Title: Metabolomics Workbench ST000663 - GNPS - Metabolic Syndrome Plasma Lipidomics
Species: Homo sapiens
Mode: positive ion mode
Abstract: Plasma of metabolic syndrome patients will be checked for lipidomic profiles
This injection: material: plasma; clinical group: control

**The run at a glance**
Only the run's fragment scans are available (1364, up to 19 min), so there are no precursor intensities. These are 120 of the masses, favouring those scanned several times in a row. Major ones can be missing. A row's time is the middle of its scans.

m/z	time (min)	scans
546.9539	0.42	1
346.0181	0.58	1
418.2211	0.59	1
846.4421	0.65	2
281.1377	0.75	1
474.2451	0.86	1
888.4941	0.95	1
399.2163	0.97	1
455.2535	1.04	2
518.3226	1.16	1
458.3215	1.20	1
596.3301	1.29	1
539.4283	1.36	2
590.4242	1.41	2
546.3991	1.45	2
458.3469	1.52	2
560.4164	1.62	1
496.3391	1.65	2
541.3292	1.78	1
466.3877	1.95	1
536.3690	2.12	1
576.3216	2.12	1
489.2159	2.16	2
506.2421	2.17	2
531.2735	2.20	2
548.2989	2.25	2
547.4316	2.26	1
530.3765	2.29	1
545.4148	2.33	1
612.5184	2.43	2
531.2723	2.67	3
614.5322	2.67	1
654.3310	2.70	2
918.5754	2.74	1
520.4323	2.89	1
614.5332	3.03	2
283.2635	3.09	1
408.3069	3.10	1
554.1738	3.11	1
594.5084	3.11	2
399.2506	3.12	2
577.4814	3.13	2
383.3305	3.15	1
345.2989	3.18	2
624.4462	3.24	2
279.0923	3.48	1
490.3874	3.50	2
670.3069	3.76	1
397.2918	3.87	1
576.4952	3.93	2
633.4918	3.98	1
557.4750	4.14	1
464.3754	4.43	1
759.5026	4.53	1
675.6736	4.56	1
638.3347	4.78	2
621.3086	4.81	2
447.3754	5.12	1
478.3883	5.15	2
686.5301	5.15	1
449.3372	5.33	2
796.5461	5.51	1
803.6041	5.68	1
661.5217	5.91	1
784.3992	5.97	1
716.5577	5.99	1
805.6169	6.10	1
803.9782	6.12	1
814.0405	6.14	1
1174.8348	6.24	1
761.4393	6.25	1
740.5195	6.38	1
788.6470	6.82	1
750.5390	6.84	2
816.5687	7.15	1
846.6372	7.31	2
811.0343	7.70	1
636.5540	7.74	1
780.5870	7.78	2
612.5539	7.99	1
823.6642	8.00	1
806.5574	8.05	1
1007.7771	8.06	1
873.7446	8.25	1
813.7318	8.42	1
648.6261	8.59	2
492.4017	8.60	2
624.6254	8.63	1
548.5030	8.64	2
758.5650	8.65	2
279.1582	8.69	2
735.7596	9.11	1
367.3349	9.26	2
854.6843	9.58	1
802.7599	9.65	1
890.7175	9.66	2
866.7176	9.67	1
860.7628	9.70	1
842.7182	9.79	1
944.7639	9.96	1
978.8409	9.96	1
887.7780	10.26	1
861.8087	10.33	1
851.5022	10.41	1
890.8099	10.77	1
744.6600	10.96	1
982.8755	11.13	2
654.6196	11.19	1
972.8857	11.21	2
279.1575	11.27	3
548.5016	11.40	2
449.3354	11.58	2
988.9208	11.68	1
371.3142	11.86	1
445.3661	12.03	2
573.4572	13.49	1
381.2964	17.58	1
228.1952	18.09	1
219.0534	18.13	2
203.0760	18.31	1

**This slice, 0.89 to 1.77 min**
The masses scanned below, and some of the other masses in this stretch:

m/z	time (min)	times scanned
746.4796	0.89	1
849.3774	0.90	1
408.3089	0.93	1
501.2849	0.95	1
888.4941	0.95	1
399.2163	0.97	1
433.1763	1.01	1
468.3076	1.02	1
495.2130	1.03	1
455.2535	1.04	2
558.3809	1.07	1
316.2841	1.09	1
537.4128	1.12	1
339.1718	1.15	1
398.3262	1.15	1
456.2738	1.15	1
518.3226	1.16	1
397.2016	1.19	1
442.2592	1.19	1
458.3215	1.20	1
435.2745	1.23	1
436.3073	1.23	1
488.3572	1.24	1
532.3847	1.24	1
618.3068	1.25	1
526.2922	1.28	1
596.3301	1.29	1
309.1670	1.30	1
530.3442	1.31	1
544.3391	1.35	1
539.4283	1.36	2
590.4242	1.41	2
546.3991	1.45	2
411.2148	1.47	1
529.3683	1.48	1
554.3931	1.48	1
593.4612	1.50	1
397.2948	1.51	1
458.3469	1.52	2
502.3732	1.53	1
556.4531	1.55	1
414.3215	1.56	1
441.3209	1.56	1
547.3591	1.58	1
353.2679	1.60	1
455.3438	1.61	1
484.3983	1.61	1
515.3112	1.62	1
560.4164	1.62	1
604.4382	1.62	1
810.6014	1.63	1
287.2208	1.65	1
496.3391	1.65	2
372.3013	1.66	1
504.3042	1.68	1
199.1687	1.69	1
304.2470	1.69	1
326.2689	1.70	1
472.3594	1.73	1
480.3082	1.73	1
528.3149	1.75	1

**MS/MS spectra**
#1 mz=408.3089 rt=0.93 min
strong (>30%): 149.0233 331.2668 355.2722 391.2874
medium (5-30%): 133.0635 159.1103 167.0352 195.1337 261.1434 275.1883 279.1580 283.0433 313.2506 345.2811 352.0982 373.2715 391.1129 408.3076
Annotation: Ion formula C24H42NO4+; adduct and structure open. (p = 0.99).
Annotated peaks: 149.0233: C8H5O3+; 167.0352: C8H7O4+; 275.1883: C17H25NO2+•; 279.1580: C16H23O4+; 345.2811: C23H37O2+ (CH5NO2 lost); 373.2715: C24H37O3+ (H2O + NH3 lost); 391.2874: C24H39O4+ (NH3 lost); 408.3076: precursor
Possible structures for C24H38O4 [M+NH4]+ (probability): 0.23 Dioctyl Phthalate, CCCCCCCCOC(=O)c1ccccc1C(=O)OCCCCCCCC; 0.09 Diisooctyl phthalate, CC(C)CCCCCOC(=O)c1ccccc1C(=O)OCCCCCC(C)C; 0.68 not listed

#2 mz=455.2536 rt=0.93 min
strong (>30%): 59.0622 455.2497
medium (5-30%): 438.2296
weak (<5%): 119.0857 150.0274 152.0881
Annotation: Neutral losses: NH3 to 438.2296. By mass alone: 119.0857 C9H11+.

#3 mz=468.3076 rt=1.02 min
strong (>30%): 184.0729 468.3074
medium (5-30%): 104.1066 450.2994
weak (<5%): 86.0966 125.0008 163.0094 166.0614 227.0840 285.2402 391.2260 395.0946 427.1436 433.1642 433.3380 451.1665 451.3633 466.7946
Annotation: lysophosphatidylcholine; LPC 14:0; C22H46NO7P; [M+H]+.
Annotated peaks: 86.0966: C5H12N+; 104.1066: C5H14NO+; 125.0008: C2H6O4P+; 184.0729: C5H15NO4P+; 450.2994: C22H45NO6P+ (H2O lost); 468.3074: precursor

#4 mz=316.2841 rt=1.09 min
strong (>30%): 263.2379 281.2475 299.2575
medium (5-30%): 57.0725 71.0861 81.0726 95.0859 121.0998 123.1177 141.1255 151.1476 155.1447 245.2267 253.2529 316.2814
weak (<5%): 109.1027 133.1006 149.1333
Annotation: C18H38NO3+; most likely C18H34O3 as [M+NH4]+. No structure assigned. (p = 0.98).
Annotated peaks: 71.0861: C5H11+; 95.0859: C7H11+; 123.1177: C9H15+; 133.1006: C10H13+; 149.1333: C11H17+; 151.1476: C11H19+; 245.2267: C18H29+; 253.2529: C17H33O+ (CH5NO2 lost); 263.2379: C18H31O+ (2 H2O + NH3 lost); 281.2475: C18H33O2+ (H2O + NH3 lost); 299.2575: C18H35O3+ (NH3 lost); 316.2814: precursor
Possible structures for C18H34O3 [M+NH4]+ (probability): 0.19 10-Oxooctadecanoic acid, CCCCCCCCC(=O)CCCCCCCCC(=O)O; 0.13 FA 18:1+1O, CCCCCCCCC1OC1CCCCCCCC(=O)O; 0.10 9-Oxooctadecanoic acid, CCCCCCCCCC(=O)CCCCCCCC(=O)O; 0.03 8-oxo-octadecanoic acid, CCCCCCCCCCC(=O)CCCCCCC(=O)O; 0.03 12-Oxooctadecanoic acid, CCCCCCC(=O)CCCCCCCCCCC(=O)O; 0.52 not listed

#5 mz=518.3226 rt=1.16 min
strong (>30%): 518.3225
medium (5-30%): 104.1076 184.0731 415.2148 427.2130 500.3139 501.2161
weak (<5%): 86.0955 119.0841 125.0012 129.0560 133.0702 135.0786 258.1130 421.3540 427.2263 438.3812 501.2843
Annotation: Level 3: LPC 18:3 | C26H48NO7P | [M+H]+.
Annotated peaks: 86.0955: C5H12N+; 104.1076: C5H14NO+; 125.0012: C2H6O4P+; 129.0560: C6H9O3+; 184.0731: C5H15NO4P+; 258.1130: C15H16NO3+; 415.2148: C20H34NO6P+•; 500.3139: C26H47NO6P+ (H2O lost); 518.3225: precursor

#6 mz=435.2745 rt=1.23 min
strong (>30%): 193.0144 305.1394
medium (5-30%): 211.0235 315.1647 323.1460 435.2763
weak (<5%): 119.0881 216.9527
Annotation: C25H39O6+; most likely C25H38O6 as [M+H]+. No structure assigned. (p = 0.93). Likely class: Benzene and substituted derivatives.
Annotated peaks: 193.0144: C9H5O5+; 211.0235: C9H7O6+; 305.1394: C17H21O5+; 435.2763: precursor
Possible structures for C25H38O6 [M+H]+ (probability): 0.10 2,5-bis(octoxycarbonyl)benzoic acid, CCCCCCCCOC(=O)c1ccc(C(=O)OCCCCCCCC)c(C(=O)O)c1; 0.09 2,5-bis(2-ethylhexoxycarbonyl)benzoic acid, CCCCC(CC)COC(=O)c1ccc(C(=O)OCC(CC)CCCC)c(C(=O)O)c1; 0.06 2,4-Di-(2-ethylhexyl) trimellitate, CCCCC(CC)COC(=O)c1ccc(C(=O)O)c(C(=O)OCC(CC)CCCC)c1; 0.03 3,4-bis(2-ethylhexoxycarbonyl)benzoic acid, CCCCC(CC)COC(=O)c1ccc(C(=O)O)cc1C(=O)OCC(CC)CCCC; 0.72 not listed

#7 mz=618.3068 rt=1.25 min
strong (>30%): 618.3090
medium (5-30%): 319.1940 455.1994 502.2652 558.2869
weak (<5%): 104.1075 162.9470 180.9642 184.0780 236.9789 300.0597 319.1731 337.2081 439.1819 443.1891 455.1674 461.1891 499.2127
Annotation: Neutral losses: C2H4O2 to 558.2869. By mass alone: 104.1075 C5H14NO+.

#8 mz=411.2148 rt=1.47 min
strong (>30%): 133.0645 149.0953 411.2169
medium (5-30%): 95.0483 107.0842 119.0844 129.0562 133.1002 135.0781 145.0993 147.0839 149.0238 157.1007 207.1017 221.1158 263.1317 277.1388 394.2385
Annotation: Not annotated.

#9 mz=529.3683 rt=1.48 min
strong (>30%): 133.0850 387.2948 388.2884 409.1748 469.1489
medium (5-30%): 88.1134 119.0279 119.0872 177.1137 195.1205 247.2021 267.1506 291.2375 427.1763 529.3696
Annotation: Tentative composition C29H53O8+. Another ion of the same compound would help confirm this.

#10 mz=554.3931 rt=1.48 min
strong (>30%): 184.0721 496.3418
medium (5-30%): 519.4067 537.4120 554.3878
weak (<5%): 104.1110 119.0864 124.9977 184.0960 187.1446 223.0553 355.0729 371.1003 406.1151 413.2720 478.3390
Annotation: Candidate ion formulas, none certain: C33H52N3O4+ 0.19.

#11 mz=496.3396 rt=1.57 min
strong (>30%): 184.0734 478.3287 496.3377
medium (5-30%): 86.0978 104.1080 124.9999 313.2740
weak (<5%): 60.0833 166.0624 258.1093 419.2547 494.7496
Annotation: Lipid: LPC 16:0 (C24H50NO7P, [M+H]+).
Annotated peaks: 104.1080: C5H14NO+; 124.9999: C2H6O4P+; 184.0734: C5H15NO4P+; 313.2740: C19H37O3+; 478.3287: C24H49NO6P+ (H2O lost); 496.3377: precursor

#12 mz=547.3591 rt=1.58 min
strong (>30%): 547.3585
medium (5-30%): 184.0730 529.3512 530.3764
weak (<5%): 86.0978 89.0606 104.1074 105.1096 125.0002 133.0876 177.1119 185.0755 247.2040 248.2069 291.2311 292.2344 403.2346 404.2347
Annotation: Neutral losses: H2O to 529.3512. By mass alone: 104.1074 C5H14NO+, 89.0606 C4H9O2+, 86.0978 C5H12N+.

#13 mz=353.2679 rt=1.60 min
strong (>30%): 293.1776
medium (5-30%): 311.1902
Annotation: Tentative composition C21H37O4+. Another ion of the same compound would help confirm this. Some main peaks are unassigned, so the spectrum may be mixed.

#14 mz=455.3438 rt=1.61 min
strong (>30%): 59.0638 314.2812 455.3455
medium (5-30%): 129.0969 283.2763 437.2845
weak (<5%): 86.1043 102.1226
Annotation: Tentative composition C25H47N2O5+. Another ion of the same compound would help confirm this. (p = 0.83).
Annotated peaks: 283.2763: C17H35N2O+; 455.3455: precursor

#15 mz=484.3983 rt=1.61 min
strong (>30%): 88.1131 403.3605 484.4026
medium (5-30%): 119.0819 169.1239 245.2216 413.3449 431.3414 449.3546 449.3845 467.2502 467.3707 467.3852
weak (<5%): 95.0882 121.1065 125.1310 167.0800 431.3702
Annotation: Tentative composition C28H54NO5+. This scan alone may not settle the call. (p = 0.74).
Annotated peaks: 88.1131: C5H14N+; 403.3605: C27H47O2+; 413.3449: C28H45O2+; 467.3707: C28H51O5+ (NH3 lost); 484.4026: precursor

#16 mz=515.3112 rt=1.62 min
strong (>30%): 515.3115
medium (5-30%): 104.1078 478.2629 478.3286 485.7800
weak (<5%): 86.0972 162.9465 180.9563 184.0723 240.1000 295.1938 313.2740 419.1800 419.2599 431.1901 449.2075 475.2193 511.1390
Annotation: By mass alone: 104.1078 C5H14NO+, 86.0972 C5H12N+.

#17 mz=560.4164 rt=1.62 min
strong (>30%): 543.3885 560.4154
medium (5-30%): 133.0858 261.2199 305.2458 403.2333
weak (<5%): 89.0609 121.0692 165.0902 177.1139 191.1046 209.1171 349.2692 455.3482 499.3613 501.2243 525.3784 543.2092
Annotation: C30H58NO8+; most likely C30H54O8 as [M+NH4]+. No structure assigned. (p = 0.92).
Annotated peaks: 165.0902: C10H13O2+; 209.1171: C12H17O3+; 261.2199: C18H29O+; 305.2458: C20H33O2+; 403.2333: C20H35O8+; 499.3613: C28H51O7+ (C2H7NO lost); 525.3784: C30H53O7+ (H2O + NH3 lost); 543.3885: C30H55O8+ (NH3 lost); 560.4154: precursor
Possible structures for C30H54O8 [M+NH4]+ (probability): 0.11 CCCCCCCCCCc1ccc(OCCOCCOCCOCCOCCOCCOCCO)cc1 (in silico); 0.04 CCCCCCCC(C)(C)c1ccc(OCCOCCOCCOCCOCCOCCOCCO)cc1 (in silico); 0.85 not listed

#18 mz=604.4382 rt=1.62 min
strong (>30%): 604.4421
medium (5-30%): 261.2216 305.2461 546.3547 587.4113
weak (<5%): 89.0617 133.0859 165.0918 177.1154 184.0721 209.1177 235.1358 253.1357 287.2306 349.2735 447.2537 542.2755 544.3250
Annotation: Ion formula C32H62NO9+; adduct and structure open. This scan alone may not settle the call.

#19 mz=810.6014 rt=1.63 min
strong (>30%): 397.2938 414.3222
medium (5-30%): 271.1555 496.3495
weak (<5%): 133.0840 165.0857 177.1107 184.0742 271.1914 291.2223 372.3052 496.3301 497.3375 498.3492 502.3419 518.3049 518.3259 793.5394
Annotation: Tentative composition C46H84NO10+. Another ion of the same compound would help confirm this. (p = 0.53).
Annotated peaks: 271.1555: C14H23O5+; 397.2938: C23H41O5+; 414.3222: C23H44NO5+; 496.3301: C27H46NO7+; 496.3495: C24H50NO9+

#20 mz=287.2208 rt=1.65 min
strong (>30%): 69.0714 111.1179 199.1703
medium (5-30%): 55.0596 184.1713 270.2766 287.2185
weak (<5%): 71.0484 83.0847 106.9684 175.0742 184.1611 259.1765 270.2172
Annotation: Ion formula C16H31O4+; adduct and structure open. Another ion of the same compound would help confirm this. (p = 0.94).
Annotated peaks: 111.1179: C8H15+; 199.1703: C12H23O2+ (C4H8O2 lost)

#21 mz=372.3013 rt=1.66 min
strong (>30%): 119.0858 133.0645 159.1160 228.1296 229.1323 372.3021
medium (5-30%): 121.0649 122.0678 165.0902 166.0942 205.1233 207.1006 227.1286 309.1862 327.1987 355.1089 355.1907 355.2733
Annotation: Candidate ion formulas, none certain: C23H38N3O+ 0.55. The first would be C23H37N3O as [M+H]+. Assuming C23H38N3O+: fragments: 355.2733 C23H35N2O+, 229.1323 C14H17N2O+, 159.1160 C12H15+, 133.0645 C9H9O+, 121.0649 C8H9O+, 119.0858 C9H11+.

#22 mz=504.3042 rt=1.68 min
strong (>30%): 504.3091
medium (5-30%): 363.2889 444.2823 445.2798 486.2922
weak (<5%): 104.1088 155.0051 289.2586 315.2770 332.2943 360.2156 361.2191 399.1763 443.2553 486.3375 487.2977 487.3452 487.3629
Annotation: Lipid: LPE 20:3 (C25H46NO7P, [M+H]+).
Annotated peaks: 332.2943: C22H38NO+; 360.2156: C14H35NO7P+; 363.2889: C23H39O3+; 443.2553: C23H40O6P+ (C2H7NO lost); 504.3091: precursor

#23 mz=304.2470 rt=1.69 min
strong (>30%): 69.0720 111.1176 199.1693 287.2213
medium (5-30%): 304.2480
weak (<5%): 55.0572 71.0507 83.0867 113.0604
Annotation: [M+NH4]+ of C16H30O4, probably 2,2,4-Trimethyl-1,3-pentadienol diisobutyrate, CC(C)C(=O)OCC(C)(C)C(OC(=O)C(C)C)C(C)C. (p = 0.89). Likely class: Carboxylic acids and derivatives.
Annotated peaks: 111.1176: C8H15+; 199.1693: C12H23O2+; 287.2213: C16H31O4+ (NH3 lost); 304.2480: precursor
Possible structures for C16H30O4 [M+NH4]+ (probability): 0.89 2,2,4-Trimethyl-1,3-pentadienol diisobutyrate, CC(C)C(=O)OCC(C)(C)C(OC(=O)C(C)C)C(C)C; 0.11 not listed

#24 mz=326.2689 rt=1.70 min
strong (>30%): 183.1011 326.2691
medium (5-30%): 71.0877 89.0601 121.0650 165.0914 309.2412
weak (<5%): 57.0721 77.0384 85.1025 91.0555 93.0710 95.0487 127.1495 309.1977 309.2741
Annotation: C19H36NO3+; most likely C19H32O3 as [M+NH4]+. No structure assigned. (p = 0.96).
Annotated peaks: 85.1025: C6H13+; 121.0650: C8H9O+; 165.0914: C10H13O2+; 183.1011: C10H15O3+; 309.2412: C19H33O3+ (NH3 lost); 326.2691: precursor
Possible structures for C19H32O3 [M+NH4]+ (probability): 0.13 2-[2-[4-(2-methyloctan-2-yl)phenoxy]ethoxy]ethanol, CCCCCCC(C)(C)c1ccc(OCCOCCO)cc1; 0.05 2-[2-[4-(3,6-dimethylheptan-3-yl)phenoxy]ethoxy]ethanol, CCC(C)(CCC(C)C)c1ccc(OCCOCCO)cc1; 0.04 2-[2-(4-nonan-2-ylphenoxy)ethoxy]ethanol, CCCCCCCC(C)c1ccc(OCCOCCO)cc1; 0.78 not listed

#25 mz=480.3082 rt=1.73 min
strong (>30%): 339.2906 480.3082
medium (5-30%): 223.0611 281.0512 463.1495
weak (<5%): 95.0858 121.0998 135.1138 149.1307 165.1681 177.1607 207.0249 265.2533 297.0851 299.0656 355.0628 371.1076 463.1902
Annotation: [M+H]+ of LPE 18:1, C23H46NO7P (rule-based lipid annotation). Double-bond position and branching are not determined.
Annotated peaks: 339.2906: C21H39O3+; 480.3082: precursor

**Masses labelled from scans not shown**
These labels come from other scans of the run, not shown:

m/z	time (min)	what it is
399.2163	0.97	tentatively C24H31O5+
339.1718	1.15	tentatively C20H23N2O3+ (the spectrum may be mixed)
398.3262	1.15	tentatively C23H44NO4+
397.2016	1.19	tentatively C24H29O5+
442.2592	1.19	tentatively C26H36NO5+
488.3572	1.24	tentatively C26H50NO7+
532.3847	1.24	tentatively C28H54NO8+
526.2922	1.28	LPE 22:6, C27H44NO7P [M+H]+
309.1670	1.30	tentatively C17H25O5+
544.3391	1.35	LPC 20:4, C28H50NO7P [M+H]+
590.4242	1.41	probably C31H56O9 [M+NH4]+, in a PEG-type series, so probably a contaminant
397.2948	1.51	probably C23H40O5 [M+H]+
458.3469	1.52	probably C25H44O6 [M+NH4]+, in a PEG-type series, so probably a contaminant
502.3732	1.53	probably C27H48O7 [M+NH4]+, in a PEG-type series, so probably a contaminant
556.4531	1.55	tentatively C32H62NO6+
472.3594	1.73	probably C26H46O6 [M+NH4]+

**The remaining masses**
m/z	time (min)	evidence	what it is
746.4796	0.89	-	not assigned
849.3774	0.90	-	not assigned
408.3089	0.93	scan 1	C24H42NO4+
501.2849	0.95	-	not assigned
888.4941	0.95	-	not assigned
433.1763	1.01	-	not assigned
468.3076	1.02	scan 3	LPC 14:0, C22H46NO7P [M+H]+
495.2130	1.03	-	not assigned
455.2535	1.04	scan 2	not assigned
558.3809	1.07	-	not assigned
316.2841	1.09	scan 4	probably C18H34O3 [M+NH4]+
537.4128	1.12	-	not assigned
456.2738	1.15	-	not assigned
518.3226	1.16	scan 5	LPC 18:3, C26H48NO7P [M+H]+
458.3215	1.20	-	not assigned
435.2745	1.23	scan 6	probably C25H38O6 [M+H]+
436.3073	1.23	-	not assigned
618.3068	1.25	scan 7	not assigned
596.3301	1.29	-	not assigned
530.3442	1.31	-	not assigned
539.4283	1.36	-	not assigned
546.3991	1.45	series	likely an ethoxylated polymer, one of a series 44.026 Da apart in neutral mass
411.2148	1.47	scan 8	not assigned
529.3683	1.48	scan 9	tentatively C29H53O8+
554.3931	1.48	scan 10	not assigned
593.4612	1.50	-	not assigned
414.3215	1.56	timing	probably [M+NH4]+ of the molecule that gives 397.2948 (C23H40O5)
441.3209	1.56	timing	probably [M+H]+ of the molecule that gives 458.3469 (C25H44O6), in a PEG-type series, so probably a contaminant
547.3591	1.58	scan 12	not assigned
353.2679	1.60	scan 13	tentatively C21H37O4+ (the spectrum may be mixed)
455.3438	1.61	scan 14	tentatively C25H47N2O5+
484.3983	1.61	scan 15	tentatively C28H54NO5+
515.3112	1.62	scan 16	not assigned
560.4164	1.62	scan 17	probably C30H54O8 [M+NH4]+
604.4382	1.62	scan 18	probably C32H62NO9+
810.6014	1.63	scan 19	tentatively C46H84NO10+
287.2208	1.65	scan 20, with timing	probably [M+H]+ of the molecule that gives 304.2470 (C16H30O4), usually a lab contaminant
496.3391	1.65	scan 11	LPC 16:0, C24H50NO7P [M+H]+
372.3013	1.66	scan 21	not assigned
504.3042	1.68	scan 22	LPE 20:3, C25H46NO7P [M+H]+
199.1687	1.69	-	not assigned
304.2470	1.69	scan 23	likely 2,2,4-Trimethyl-1,3-pentadienol diisobutyrate, C16H30O4 [M+NH4]+, usually a lab contaminant
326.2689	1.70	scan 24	probably C19H32O3 [M+NH4]+, in a PEG-type series, so probably a contaminant
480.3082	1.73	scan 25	LPE 18:1, C23H46NO7P [M+H]+
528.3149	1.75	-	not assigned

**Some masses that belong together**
- At 1.51 min, 2 masses probably come from one molecule, C23H40O5: 397.2948 [M+H]+ and 414.3215 [M+NH4]+.
- At 1.52 min, 2 masses probably come from one molecule, C25H44O6, in a PEG-type series, so probably a contaminant: 458.3469 [M+NH4]+ and 441.3209 [M+H]+.
- At 1.69 min, 2 masses probably come from one molecule, likely 2,2,4-Trimethyl-1,3-pentadienol diisobutyrate (C16H30O4), usually a lab contaminant: 304.2470 [M+NH4]+ and 287.2208 [M+H]+.